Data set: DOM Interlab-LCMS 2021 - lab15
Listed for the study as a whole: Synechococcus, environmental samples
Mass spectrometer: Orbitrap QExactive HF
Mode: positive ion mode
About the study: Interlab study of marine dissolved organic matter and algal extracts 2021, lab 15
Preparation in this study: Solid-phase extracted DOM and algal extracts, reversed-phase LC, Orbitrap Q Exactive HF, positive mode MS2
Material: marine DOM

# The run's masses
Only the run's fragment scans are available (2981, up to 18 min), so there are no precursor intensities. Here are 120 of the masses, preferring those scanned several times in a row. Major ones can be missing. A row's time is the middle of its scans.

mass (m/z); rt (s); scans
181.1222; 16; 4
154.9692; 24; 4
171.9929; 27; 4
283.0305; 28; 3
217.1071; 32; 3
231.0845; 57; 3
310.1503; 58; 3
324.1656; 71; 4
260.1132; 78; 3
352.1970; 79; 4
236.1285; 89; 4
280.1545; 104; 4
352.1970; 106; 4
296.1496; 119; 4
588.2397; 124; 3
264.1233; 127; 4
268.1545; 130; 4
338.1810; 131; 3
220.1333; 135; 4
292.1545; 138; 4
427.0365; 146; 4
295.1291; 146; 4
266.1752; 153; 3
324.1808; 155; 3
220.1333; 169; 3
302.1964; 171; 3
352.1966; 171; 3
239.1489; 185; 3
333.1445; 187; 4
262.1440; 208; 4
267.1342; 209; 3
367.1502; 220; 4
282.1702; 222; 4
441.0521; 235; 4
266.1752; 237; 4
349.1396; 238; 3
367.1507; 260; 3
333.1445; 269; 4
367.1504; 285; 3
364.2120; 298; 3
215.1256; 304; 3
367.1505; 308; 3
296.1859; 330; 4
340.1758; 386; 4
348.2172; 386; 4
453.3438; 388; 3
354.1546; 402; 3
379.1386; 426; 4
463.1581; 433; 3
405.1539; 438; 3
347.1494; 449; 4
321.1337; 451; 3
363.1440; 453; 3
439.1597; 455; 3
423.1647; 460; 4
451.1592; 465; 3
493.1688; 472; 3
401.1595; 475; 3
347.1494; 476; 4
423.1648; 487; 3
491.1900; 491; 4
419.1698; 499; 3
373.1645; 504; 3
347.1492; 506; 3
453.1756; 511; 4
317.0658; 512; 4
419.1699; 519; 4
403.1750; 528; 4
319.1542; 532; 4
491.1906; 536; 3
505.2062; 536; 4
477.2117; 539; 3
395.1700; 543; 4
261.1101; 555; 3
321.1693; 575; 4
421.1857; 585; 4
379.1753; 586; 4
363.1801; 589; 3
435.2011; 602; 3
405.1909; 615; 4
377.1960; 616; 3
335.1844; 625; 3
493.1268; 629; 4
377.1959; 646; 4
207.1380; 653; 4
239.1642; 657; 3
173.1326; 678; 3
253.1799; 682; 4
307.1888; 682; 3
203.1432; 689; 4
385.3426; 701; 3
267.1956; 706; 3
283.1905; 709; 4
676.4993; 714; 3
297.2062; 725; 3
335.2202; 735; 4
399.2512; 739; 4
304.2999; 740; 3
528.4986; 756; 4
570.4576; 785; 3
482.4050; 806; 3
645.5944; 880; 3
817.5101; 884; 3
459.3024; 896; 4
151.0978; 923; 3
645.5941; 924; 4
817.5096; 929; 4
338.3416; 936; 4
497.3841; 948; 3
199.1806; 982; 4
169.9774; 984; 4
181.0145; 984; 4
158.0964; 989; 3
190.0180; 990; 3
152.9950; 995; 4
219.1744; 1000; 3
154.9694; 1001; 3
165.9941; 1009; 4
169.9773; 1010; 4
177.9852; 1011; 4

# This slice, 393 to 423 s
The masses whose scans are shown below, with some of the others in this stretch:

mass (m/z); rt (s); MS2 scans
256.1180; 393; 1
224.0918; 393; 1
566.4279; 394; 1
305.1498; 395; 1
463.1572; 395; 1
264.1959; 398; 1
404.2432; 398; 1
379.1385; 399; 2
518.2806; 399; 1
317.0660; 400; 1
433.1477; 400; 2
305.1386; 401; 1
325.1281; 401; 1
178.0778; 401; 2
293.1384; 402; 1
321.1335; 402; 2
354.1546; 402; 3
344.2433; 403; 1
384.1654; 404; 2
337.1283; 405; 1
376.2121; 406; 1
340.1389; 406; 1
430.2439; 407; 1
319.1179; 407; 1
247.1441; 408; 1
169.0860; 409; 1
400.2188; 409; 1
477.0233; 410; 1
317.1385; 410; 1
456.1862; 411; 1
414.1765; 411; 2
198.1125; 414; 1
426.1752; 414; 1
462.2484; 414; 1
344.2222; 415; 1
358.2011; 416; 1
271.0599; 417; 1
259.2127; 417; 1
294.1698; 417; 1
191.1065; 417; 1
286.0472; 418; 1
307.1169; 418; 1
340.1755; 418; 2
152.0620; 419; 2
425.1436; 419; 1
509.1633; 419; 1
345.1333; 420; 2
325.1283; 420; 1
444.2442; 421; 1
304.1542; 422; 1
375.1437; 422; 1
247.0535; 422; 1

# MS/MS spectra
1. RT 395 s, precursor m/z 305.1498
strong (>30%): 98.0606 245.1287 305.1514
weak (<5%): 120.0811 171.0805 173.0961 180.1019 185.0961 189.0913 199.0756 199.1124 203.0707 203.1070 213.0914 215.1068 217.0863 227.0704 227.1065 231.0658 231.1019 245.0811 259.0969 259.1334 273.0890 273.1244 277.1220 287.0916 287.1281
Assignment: C16H21N2O4+; most likely C16H20N2O4 as [M+H]+. No structure assigned. Estimated probability 0.76. Likely class: Carboxylic acids and derivatives.
Annotated peaks:
- m/z 305.1514 precursor
- m/z 273.1244 C15H17N2O3+
- m/z 245.1287 C14H17N2O2+
- m/z 245.0811 C14H13O4+
- m/z 231.1019 C14H15O3+
- m/z 120.0811 C8H10N+
- m/z 98.0606 C5H8NO+
Candidates, with the chance of each:
- CNC(CCC(=O)O)C(=O)NC(Cc1ccccc1)C(=O)OC as [M+H-H2O]+: 0.08
- COC(=O)C(Cc1ccccc1)NC(=O)C1CCC(=O)N1C as [M+H]+ (in silico): 0.03
- not listed: 0.89

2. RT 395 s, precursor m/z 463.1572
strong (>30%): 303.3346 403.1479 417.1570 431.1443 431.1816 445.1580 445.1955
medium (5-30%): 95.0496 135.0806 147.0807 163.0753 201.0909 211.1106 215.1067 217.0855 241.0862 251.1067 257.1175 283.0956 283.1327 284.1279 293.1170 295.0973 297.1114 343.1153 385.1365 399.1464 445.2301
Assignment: Precursor loses C6H12O6 to 283.0956. Low-mass fragments fit 95.0496 C6H7O+.

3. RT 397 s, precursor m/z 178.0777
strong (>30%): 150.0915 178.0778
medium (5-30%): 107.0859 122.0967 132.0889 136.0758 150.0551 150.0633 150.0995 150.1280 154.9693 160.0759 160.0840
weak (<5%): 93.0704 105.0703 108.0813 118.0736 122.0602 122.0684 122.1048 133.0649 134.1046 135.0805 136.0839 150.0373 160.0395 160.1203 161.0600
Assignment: No confident match or formula.

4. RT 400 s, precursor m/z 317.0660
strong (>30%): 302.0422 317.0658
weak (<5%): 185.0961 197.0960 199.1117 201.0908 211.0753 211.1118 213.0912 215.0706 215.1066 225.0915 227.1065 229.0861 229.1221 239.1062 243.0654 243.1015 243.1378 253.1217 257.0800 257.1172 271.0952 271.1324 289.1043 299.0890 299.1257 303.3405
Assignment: Composition C16H13O7+; not identified further. Estimated probability 0.99.
Annotated peaks:
- m/z 317.0658 precursor
- m/z 302.0422 C15H10O7+•

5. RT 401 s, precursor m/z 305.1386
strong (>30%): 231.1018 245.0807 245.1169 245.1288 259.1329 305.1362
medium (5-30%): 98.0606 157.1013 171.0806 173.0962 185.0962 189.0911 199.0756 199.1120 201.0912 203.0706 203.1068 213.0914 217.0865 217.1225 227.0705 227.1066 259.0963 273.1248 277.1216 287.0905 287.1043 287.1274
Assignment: Composition C17H21O5+; not identified further. Estimated probability 1.00.
Annotated peaks:
- m/z 305.1362 precursor
- m/z 259.1329 C16H19O3+
- m/z 259.0963 C15H15O4+
- m/z 245.0807 C14H13O4+
- m/z 231.1018 C14H15O3+
- m/z 227.1066 C15H15O2+
- m/z 227.0705 C14H11O3+
- m/z 217.1225 C14H17O2+
- m/z 217.0865 C13H13O3+
- m/z 213.0914 C14H13O2+
- m/z 203.1068 C13H15O2+
- m/z 203.0706 C12H11O3+
- m/z 201.0912 C13H13O2+
- m/z 199.1120 C14H15O+
- m/z 199.0756 C13H11O2+
- m/z 189.0911 C12H13O2+
- m/z 185.0962 C13H13O+
- m/z 173.0962 C12H13O+
- m/z 171.0806 C12H11O+
- m/z 157.1013 C12H13+

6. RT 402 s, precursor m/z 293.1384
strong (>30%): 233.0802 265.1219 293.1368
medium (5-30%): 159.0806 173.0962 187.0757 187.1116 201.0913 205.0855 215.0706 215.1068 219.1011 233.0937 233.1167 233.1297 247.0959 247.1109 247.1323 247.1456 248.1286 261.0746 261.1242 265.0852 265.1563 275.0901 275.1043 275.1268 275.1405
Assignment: Composition C16H21O5+; not identified further. This scan alone may not settle the call.

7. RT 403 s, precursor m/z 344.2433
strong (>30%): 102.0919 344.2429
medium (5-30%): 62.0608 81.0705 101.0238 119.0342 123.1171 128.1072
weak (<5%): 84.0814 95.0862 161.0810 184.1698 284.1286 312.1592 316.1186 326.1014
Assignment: C18H34NO5+; most likely C18H33NO5 as [M+H]+. No structure assigned. Estimated probability 0.97. Likely class: Fatty Acyls.
Annotated peaks:
- m/z 344.2429 precursor
- m/z 184.1698 C11H22NO+
- m/z 128.1072 C7H14NO+
- m/z 123.1171 C9H15+
- m/z 119.0342 C4H7O4+
- m/z 102.0919 C5H12NO+
- m/z 101.0238 C4H5O3+
- m/z 81.0705 C6H9+
- m/z 62.0608 C2H8NO+
Candidates for C18H33NO5 [M+H]+, with the chance of each:
- CCCOC(=O)CCC(=O)OC1CC(C)(C)N(CCO)C(C)(C)C1 (in silico): 0.07
- CC(C)OC(=O)CCC(=O)OC1CC(C)(C)N(CCO)C(C)(C)C1 (in silico): 0.04
- not listed: 0.89

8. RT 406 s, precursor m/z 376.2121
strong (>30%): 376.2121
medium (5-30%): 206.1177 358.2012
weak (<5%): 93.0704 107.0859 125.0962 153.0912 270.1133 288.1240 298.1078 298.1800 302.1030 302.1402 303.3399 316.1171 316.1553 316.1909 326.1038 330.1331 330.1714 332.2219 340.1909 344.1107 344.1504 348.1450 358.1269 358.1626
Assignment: Ion formula probably C21H30NO5+. Estimated probability 0.82.
Annotated peaks:
- m/z 376.2121 precursor
- m/z 358.2012 C21H28NO4+
- m/z 340.1909 C21H26NO3+
- m/z 332.2219 C20H30NO3+
- m/z 330.1714 C19H24NO4+
- m/z 316.1909 C19H26NO3+
- m/z 316.1553 C18H22NO4+
- m/z 302.1402 C17H20NO4+
- m/z 298.1800 C19H24NO2+
- m/z 288.1240 C16H18NO4+
- m/z 206.1177 C12H16NO2+
- m/z 153.0912 C9H13O2+
- m/z 125.0962 C8H13O+
- m/z 107.0859 C8H11+
- m/z 93.0704 C7H9+

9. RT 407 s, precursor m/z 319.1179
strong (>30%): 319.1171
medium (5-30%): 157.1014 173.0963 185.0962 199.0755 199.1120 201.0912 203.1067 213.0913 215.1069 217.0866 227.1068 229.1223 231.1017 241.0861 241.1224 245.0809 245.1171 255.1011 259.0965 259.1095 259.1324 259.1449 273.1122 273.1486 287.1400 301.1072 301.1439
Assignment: Composition C17H19O6+; not identified further. Estimated probability 1.00.
Annotated peaks:
- m/z 319.1171 precursor
- m/z 301.1072 C17H17O5+
- m/z 273.1122 C16H17O4+
- m/z 259.0965 C15H15O4+
- m/z 245.1171 C15H17O3+
- m/z 245.0809 C14H13O4+
- m/z 241.1224 C16H17O2+
- m/z 241.0861 C15H13O3+
- m/z 231.1017 C14H15O3+
- m/z 229.1223 C15H17O2+
- m/z 227.1068 C15H15O2+
- m/z 217.0866 C13H13O3+
- m/z 215.1069 C14H15O2+
- m/z 213.0913 C14H13O2+
- m/z 203.1067 C13H15O2+
- m/z 201.0912 C13H13O2+
- m/z 199.1120 C14H15O+
- m/z 199.0755 C13H11O2+
- m/z 185.0962 C13H13O+
- m/z 173.0963 C12H13O+
- m/z 157.1014 C12H13+

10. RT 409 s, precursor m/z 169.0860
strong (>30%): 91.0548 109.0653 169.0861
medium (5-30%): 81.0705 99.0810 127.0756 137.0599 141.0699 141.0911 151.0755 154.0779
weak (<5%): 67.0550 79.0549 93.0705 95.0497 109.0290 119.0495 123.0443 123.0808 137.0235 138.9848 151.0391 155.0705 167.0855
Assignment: Composition C9H13O3+; not identified further. Estimated probability 1.00.
Annotated peaks:
- m/z 169.0861 precursor
- m/z 151.0755 C9H11O2+
- m/z 141.0911 C8H13O2+
- m/z 137.0599 C8H9O2+
- m/z 127.0756 C7H11O2+
- m/z 123.0808 C8H11O+
- m/z 109.0653 C7H9O+
- m/z 99.0810 C6H11O+
- m/z 91.0548 C7H7+
- m/z 81.0705 C6H9+

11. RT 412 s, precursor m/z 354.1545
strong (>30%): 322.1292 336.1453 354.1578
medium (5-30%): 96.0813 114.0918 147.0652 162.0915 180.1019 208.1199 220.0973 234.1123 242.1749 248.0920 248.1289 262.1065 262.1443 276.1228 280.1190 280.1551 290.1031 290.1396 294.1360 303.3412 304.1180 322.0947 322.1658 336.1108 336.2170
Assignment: C17H24NO7+; most likely C17H23NO7 as [M+H]+. No structure assigned. Estimated probability 0.83.
Annotated peaks:
- m/z 354.1578 precursor
- m/z 336.1453 C17H22NO6+
- m/z 322.1292 C16H20NO6+
- m/z 304.1180 C16H18NO5+
- m/z 294.1360 C15H20NO5+
- m/z 290.1396 C16H20NO4+
- m/z 290.1031 C15H16NO5+
- m/z 280.1551 C15H22NO4+
- m/z 280.1190 C14H18NO5+
- m/z 276.1228 C15H18NO4+
- m/z 262.1443 C15H20NO3+
- m/z 248.1289 C14H18NO3+
- m/z 248.0920 C13H14NO4+
- m/z 234.1123 C13H16NO3+
- m/z 220.0973 C12H14NO3+
- m/z 180.1019 C10H14NO2+
- m/z 162.0915 C10H12NO+
- m/z 147.0652 C6H11O4+
- m/z 114.0918 C6H12NO+
- m/z 96.0813 C6H10N+

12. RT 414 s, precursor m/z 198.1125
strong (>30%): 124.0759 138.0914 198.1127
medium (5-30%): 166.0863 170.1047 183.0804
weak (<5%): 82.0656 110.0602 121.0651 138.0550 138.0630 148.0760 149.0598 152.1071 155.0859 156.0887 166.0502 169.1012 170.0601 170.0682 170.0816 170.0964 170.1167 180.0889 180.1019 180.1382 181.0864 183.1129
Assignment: C10H16NO3+; most likely C10H15NO3 as [M+H]+. No structure assigned. Estimated probability 0.71.
Annotated peaks:
- m/z 198.1127 precursor
- m/z 166.0863 C9H12NO2+
- m/z 138.0914 C8H12NO+
- m/z 124.0759 C7H10NO+

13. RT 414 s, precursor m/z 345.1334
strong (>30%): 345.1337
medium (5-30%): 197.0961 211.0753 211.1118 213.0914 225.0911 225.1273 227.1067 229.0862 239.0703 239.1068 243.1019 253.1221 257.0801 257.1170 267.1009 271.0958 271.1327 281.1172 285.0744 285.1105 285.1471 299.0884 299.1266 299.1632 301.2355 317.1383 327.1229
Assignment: Composition C19H21O6+; not identified further. Estimated probability 1.00.
Annotated peaks:
- m/z 345.1337 precursor
- m/z 327.1229 C19H19O5+
- m/z 317.1383 C18H21O5+
- m/z 281.1172 C18H17O3+
- m/z 271.1327 C17H19O3+
- m/z 253.1221 C17H17O2+
- m/z 243.1019 C15H15O3+
- m/z 239.1068 C16H15O2+
- m/z 239.0703 C15H11O3+
- m/z 229.0862 C14H13O3+
- m/z 227.1067 C15H15O2+
- m/z 225.1273 C16H17O+
- m/z 225.0911 C15H13O2+
- m/z 213.0914 C14H13O2+
- m/z 211.1118 C15H15O+
- m/z 211.0753 C14H11O2+
- m/z 197.0961 C14H13O+

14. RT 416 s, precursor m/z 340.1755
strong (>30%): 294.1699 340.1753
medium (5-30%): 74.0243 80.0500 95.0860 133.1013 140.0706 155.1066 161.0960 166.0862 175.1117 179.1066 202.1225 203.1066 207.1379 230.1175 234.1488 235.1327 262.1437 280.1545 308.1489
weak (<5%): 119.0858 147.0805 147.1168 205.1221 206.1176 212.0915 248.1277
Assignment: C17H26NO6+; most likely C17H25NO6 as [M+H]+. No structure assigned. Estimated probability 0.98. Likely class: Carboxylic acids and derivatives.
Annotated peaks:
- m/z 340.1753 precursor
- m/z 294.1699 C16H24NO4+
- m/z 280.1545 C15H22NO4+
- m/z 262.1437 C15H20NO3+
- m/z 235.1327 C14H19O3+
- m/z 234.1488 C14H20NO2+
- m/z 230.1175 C14H16NO2+
- m/z 207.1379 C13H19O2+
- m/z 206.1176 C12H16NO2+
- m/z 205.1221 C13H17O2+
- m/z 203.1066 C13H15O2+
- m/z 202.1225 C13H16NO+
- m/z 179.1066 C11H15O2+
- m/z 175.1117 C12H15O+
- m/z 166.0862 C9H12NO2+
- m/z 161.0960 C11H13O+
- m/z 155.1066 C9H15O2+
- m/z 147.1168 C11H15+
- m/z 147.0805 C10H11O+
- m/z 140.0706 C7H10NO2+
- m/z 133.1013 C10H13+
- m/z 119.0858 C9H11+
- m/z 95.0860 C7H11+
- m/z 80.0500 C5H6N+
- m/z 74.0243 C2H4NO2+

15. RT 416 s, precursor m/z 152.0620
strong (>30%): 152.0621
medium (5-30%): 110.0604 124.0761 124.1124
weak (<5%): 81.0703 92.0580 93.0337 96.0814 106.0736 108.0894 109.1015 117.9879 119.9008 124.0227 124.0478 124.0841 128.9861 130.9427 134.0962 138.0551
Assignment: Unassigned.

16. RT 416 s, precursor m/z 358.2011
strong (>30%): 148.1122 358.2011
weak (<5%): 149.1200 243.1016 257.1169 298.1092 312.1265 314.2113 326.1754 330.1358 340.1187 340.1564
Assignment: Composition C21H28NO4+; not identified further. Estimated probability 0.99.
Annotated peaks:
- m/z 358.2011 precursor
- m/z 148.1122 C10H14N+

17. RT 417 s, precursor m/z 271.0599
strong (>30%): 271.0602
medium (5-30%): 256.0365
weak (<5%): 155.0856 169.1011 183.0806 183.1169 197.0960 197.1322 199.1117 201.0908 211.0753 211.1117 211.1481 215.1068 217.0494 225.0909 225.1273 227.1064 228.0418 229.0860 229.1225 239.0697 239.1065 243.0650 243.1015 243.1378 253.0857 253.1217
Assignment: Composition C15H11O5+; not identified further. Estimated probability 0.98.
Annotated peaks:
- m/z 271.0602 precursor
- m/z 256.0365 C14H8O5+•
- m/z 243.0650 C14H11O4+
- m/z 217.0494 C12H9O4+
- m/z 183.0806 C13H11O+
- m/z 155.0856 C12H11+

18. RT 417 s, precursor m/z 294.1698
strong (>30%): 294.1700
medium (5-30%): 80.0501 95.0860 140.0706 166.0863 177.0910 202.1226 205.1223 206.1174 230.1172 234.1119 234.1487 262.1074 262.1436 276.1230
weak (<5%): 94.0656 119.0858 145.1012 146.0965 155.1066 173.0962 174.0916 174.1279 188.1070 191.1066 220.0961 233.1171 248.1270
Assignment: Composition C16H24NO4+; not identified further. Estimated probability 0.99.
Annotated peaks:
- m/z 294.1700 precursor
- m/z 262.1436 C15H20NO3+
- m/z 234.1487 C14H20NO2+
- m/z 233.1171 C14H17O3+
- m/z 206.1174 C12H16NO2+
- m/z 205.1223 C13H17O2+
- m/z 202.1226 C13H16NO+
- m/z 191.1066 C12H15O2+
- m/z 188.1070 C12H14NO+
- m/z 177.0910 C11H13O2+
- m/z 174.1279 C12H16N+
- m/z 174.0916 C11H12NO+
- m/z 173.0962 C12H13O+
- m/z 166.0863 C9H12NO2+
- m/z 155.1066 C9H15O2+
- m/z 146.0965 C10H12N+
- m/z 145.1012 C11H13+
- m/z 140.0706 C7H10NO2+
- m/z 119.0858 C9H11+
- m/z 95.0860 C7H11+
- m/z 94.0656 C6H8N+
- m/z 80.0501 C5H6N+

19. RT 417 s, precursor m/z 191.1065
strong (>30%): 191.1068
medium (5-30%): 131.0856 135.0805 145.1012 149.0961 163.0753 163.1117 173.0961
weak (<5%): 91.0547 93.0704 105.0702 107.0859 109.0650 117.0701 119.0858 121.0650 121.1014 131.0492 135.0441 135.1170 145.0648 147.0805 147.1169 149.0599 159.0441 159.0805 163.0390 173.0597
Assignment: Composition C12H15O2+; not identified further. Estimated probability 1.00.
Annotated peaks:
- m/z 191.1068 precursor
- m/z 173.0961 C12H13O+
- m/z 163.1117 C11H15O+
- m/z 163.0753 C10H11O2+
- m/z 159.0805 C11H11O+
- m/z 149.0961 C10H13O+
- m/z 149.0599 C9H9O2+
- m/z 147.1169 C11H15+
- m/z 147.0805 C10H11O+
- m/z 145.1012 C11H13+
- m/z 145.0648 C10H9O+
- m/z 135.1170 C10H15+
- m/z 135.0805 C9H11O+
- m/z 135.0441 C8H7O2+
- m/z 131.0856 C10H11+
- m/z 131.0492 C9H7O+
- m/z 121.1014 C9H13+
- m/z 121.0650 C8H9O+
- m/z 119.0858 C9H11+
- m/z 117.0701 C9H9+
- m/z 109.0650 C7H9O+
- m/z 107.0859 C8H11+
- m/z 105.0702 C8H9+
- m/z 93.0704 C7H9+
- m/z 91.0547 C7H7+

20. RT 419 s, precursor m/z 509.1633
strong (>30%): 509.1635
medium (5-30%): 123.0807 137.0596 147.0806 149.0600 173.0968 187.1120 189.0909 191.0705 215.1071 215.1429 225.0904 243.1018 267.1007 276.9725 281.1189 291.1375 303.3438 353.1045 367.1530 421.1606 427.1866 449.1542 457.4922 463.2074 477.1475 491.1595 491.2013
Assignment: Ion formula probably C22H30NaO12+. Estimated probability 0.59.
Annotated peaks:
- m/z 509.1635 precursor
- m/z 367.1530 C20H24NaO5+
- m/z 353.1045 C20H17O6+
- m/z 291.1375 C18H20NaO2+
- m/z 267.1007 C15H16NaO3+
- m/z 243.1018 C15H15O3+
- m/z 225.0904 C13H14NaO2+
- m/z 215.1429 C15H19O+
- m/z 215.1071 C14H15O2+
- m/z 191.0705 C11H11O3+
- m/z 189.0909 C12H13O2+
- m/z 187.1120 C13H15O+
- m/z 173.0968 C12H13O+
- m/z 149.0600 C9H9O2+
- m/z 147.0806 C10H11O+
- m/z 137.0596 C8H9O2+
- m/z 123.0807 C8H11O+

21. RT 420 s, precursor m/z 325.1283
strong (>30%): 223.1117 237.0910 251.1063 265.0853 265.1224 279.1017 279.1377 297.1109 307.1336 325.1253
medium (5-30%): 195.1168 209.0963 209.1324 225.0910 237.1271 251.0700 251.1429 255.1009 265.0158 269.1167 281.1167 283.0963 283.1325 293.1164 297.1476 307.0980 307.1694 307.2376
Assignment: Ion formula probably C16H21O7+. This ion alone may not settle the call.

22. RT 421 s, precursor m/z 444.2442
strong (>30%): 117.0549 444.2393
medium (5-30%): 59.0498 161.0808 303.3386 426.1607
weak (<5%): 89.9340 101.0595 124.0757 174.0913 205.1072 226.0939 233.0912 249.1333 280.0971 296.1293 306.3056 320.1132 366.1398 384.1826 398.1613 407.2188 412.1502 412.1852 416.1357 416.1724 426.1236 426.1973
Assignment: C18H38NO11+; most likely C18H34O11 as [M+NH4]+. No structure assigned. Estimated probability 0.93. Likely class: Carboxylic acids and derivatives.
Annotated peaks:
- m/z 161.0808 C7H13O4+
- m/z 117.0549 C5H9O3+
- m/z 59.0498 C3H7O+
Candidates for C18H34O11 [M+NH4]+, with the chance of each:
- COC(=O)COCCOCCOCCOCCOCCOCCOCC(=O)OC: 0.46
- O=C(O)CCOCCOCCOCCOCCOCCOCCOCCC(=O)O: 0.05
- not listed: 0.49

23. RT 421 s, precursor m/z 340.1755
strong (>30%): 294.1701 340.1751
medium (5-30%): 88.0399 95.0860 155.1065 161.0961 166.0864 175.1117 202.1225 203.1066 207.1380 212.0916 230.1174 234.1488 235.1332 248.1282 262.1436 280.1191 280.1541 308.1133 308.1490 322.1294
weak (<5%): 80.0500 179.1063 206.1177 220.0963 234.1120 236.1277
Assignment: C17H26NO6+; most likely C17H25NO6 as [M+H]+. No structure assigned. Estimated probability 0.97. Likely class: Carboxylic acids and derivatives.
Annotated peaks:
- m/z 340.1751 precursor
- m/z 308.1490 C16H22NO5+
- m/z 294.1701 C16H24NO4+
- m/z 280.1191 C14H18NO5+
- m/z 262.1436 C15H20NO3+
- m/z 248.1282 C14H18NO3+
- m/z 235.1332 C14H19O3+
- m/z 234.1488 C14H20NO2+
- m/z 230.1174 C14H16NO2+
- m/z 212.0916 C10H14NO4+
- m/z 207.1380 C13H19O2+
- m/z 206.1177 C12H16NO2+
- m/z 203.1066 C13H15O2+
- m/z 202.1225 C13H16NO+
- m/z 175.1117 C12H15O+
- m/z 166.0864 C9H12NO2+
- m/z 161.0961 C11H13O+
- m/z 155.1065 C9H15O2+
- m/z 95.0860 C7H11+
- m/z 88.0399 C3H6NO2+
- m/z 80.0500 C5H6N+

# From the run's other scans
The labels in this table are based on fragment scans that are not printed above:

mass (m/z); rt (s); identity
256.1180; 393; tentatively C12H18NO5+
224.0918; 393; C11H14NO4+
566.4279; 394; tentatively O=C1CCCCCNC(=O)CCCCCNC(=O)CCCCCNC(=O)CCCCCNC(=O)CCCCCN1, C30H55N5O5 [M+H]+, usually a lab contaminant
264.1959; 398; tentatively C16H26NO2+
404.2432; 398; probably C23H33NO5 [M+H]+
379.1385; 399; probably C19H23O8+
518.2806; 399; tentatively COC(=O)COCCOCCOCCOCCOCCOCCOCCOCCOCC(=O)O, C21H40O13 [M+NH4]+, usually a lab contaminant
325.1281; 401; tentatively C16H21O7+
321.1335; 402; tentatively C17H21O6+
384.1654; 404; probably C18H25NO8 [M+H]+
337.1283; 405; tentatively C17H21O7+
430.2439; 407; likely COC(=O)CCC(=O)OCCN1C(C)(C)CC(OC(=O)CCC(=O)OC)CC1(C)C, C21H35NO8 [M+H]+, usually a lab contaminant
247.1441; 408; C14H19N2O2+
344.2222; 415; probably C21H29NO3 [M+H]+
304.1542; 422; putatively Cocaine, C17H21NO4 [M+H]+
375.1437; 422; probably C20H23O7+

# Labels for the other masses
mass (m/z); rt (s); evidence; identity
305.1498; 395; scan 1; probably C16H20N2O4 [M+H]+
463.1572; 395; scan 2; not assigned
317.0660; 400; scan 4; C16H13O7+
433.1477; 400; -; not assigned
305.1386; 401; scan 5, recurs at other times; C17H21O5+ (perhaps background, or a peak's tail)
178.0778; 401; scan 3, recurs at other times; not assigned (perhaps background, or a peak's tail)
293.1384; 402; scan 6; probably C16H21O5+
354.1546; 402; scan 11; probably C17H23NO7 [M+H]+
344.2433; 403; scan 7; probably C18H33NO5 [M+H]+
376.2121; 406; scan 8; tentatively C21H30NO5+
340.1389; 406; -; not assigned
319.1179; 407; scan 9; C17H19O6+
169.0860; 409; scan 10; C9H13O3+
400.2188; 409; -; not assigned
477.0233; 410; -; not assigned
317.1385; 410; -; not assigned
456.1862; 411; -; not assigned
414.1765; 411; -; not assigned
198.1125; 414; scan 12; probably C10H15NO3 [M+H]+
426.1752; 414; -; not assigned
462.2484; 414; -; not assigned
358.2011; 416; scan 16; C21H28NO4+
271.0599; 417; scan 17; C15H11O5+
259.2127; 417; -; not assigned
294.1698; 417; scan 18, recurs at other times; C16H24NO4+ (perhaps background, or a peak's tail)
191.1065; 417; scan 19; C12H15O2+
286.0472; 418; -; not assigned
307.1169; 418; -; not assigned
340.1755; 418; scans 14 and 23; probably C17H25NO6 [M+H]+
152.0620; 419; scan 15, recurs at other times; not assigned (perhaps background, or a peak's tail)
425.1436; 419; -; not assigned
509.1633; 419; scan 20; tentatively C22H30NaO12+
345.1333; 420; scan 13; C19H21O6+
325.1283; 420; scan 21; tentatively C16H21O7+
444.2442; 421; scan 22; probably C18H34O11 [M+NH4]+
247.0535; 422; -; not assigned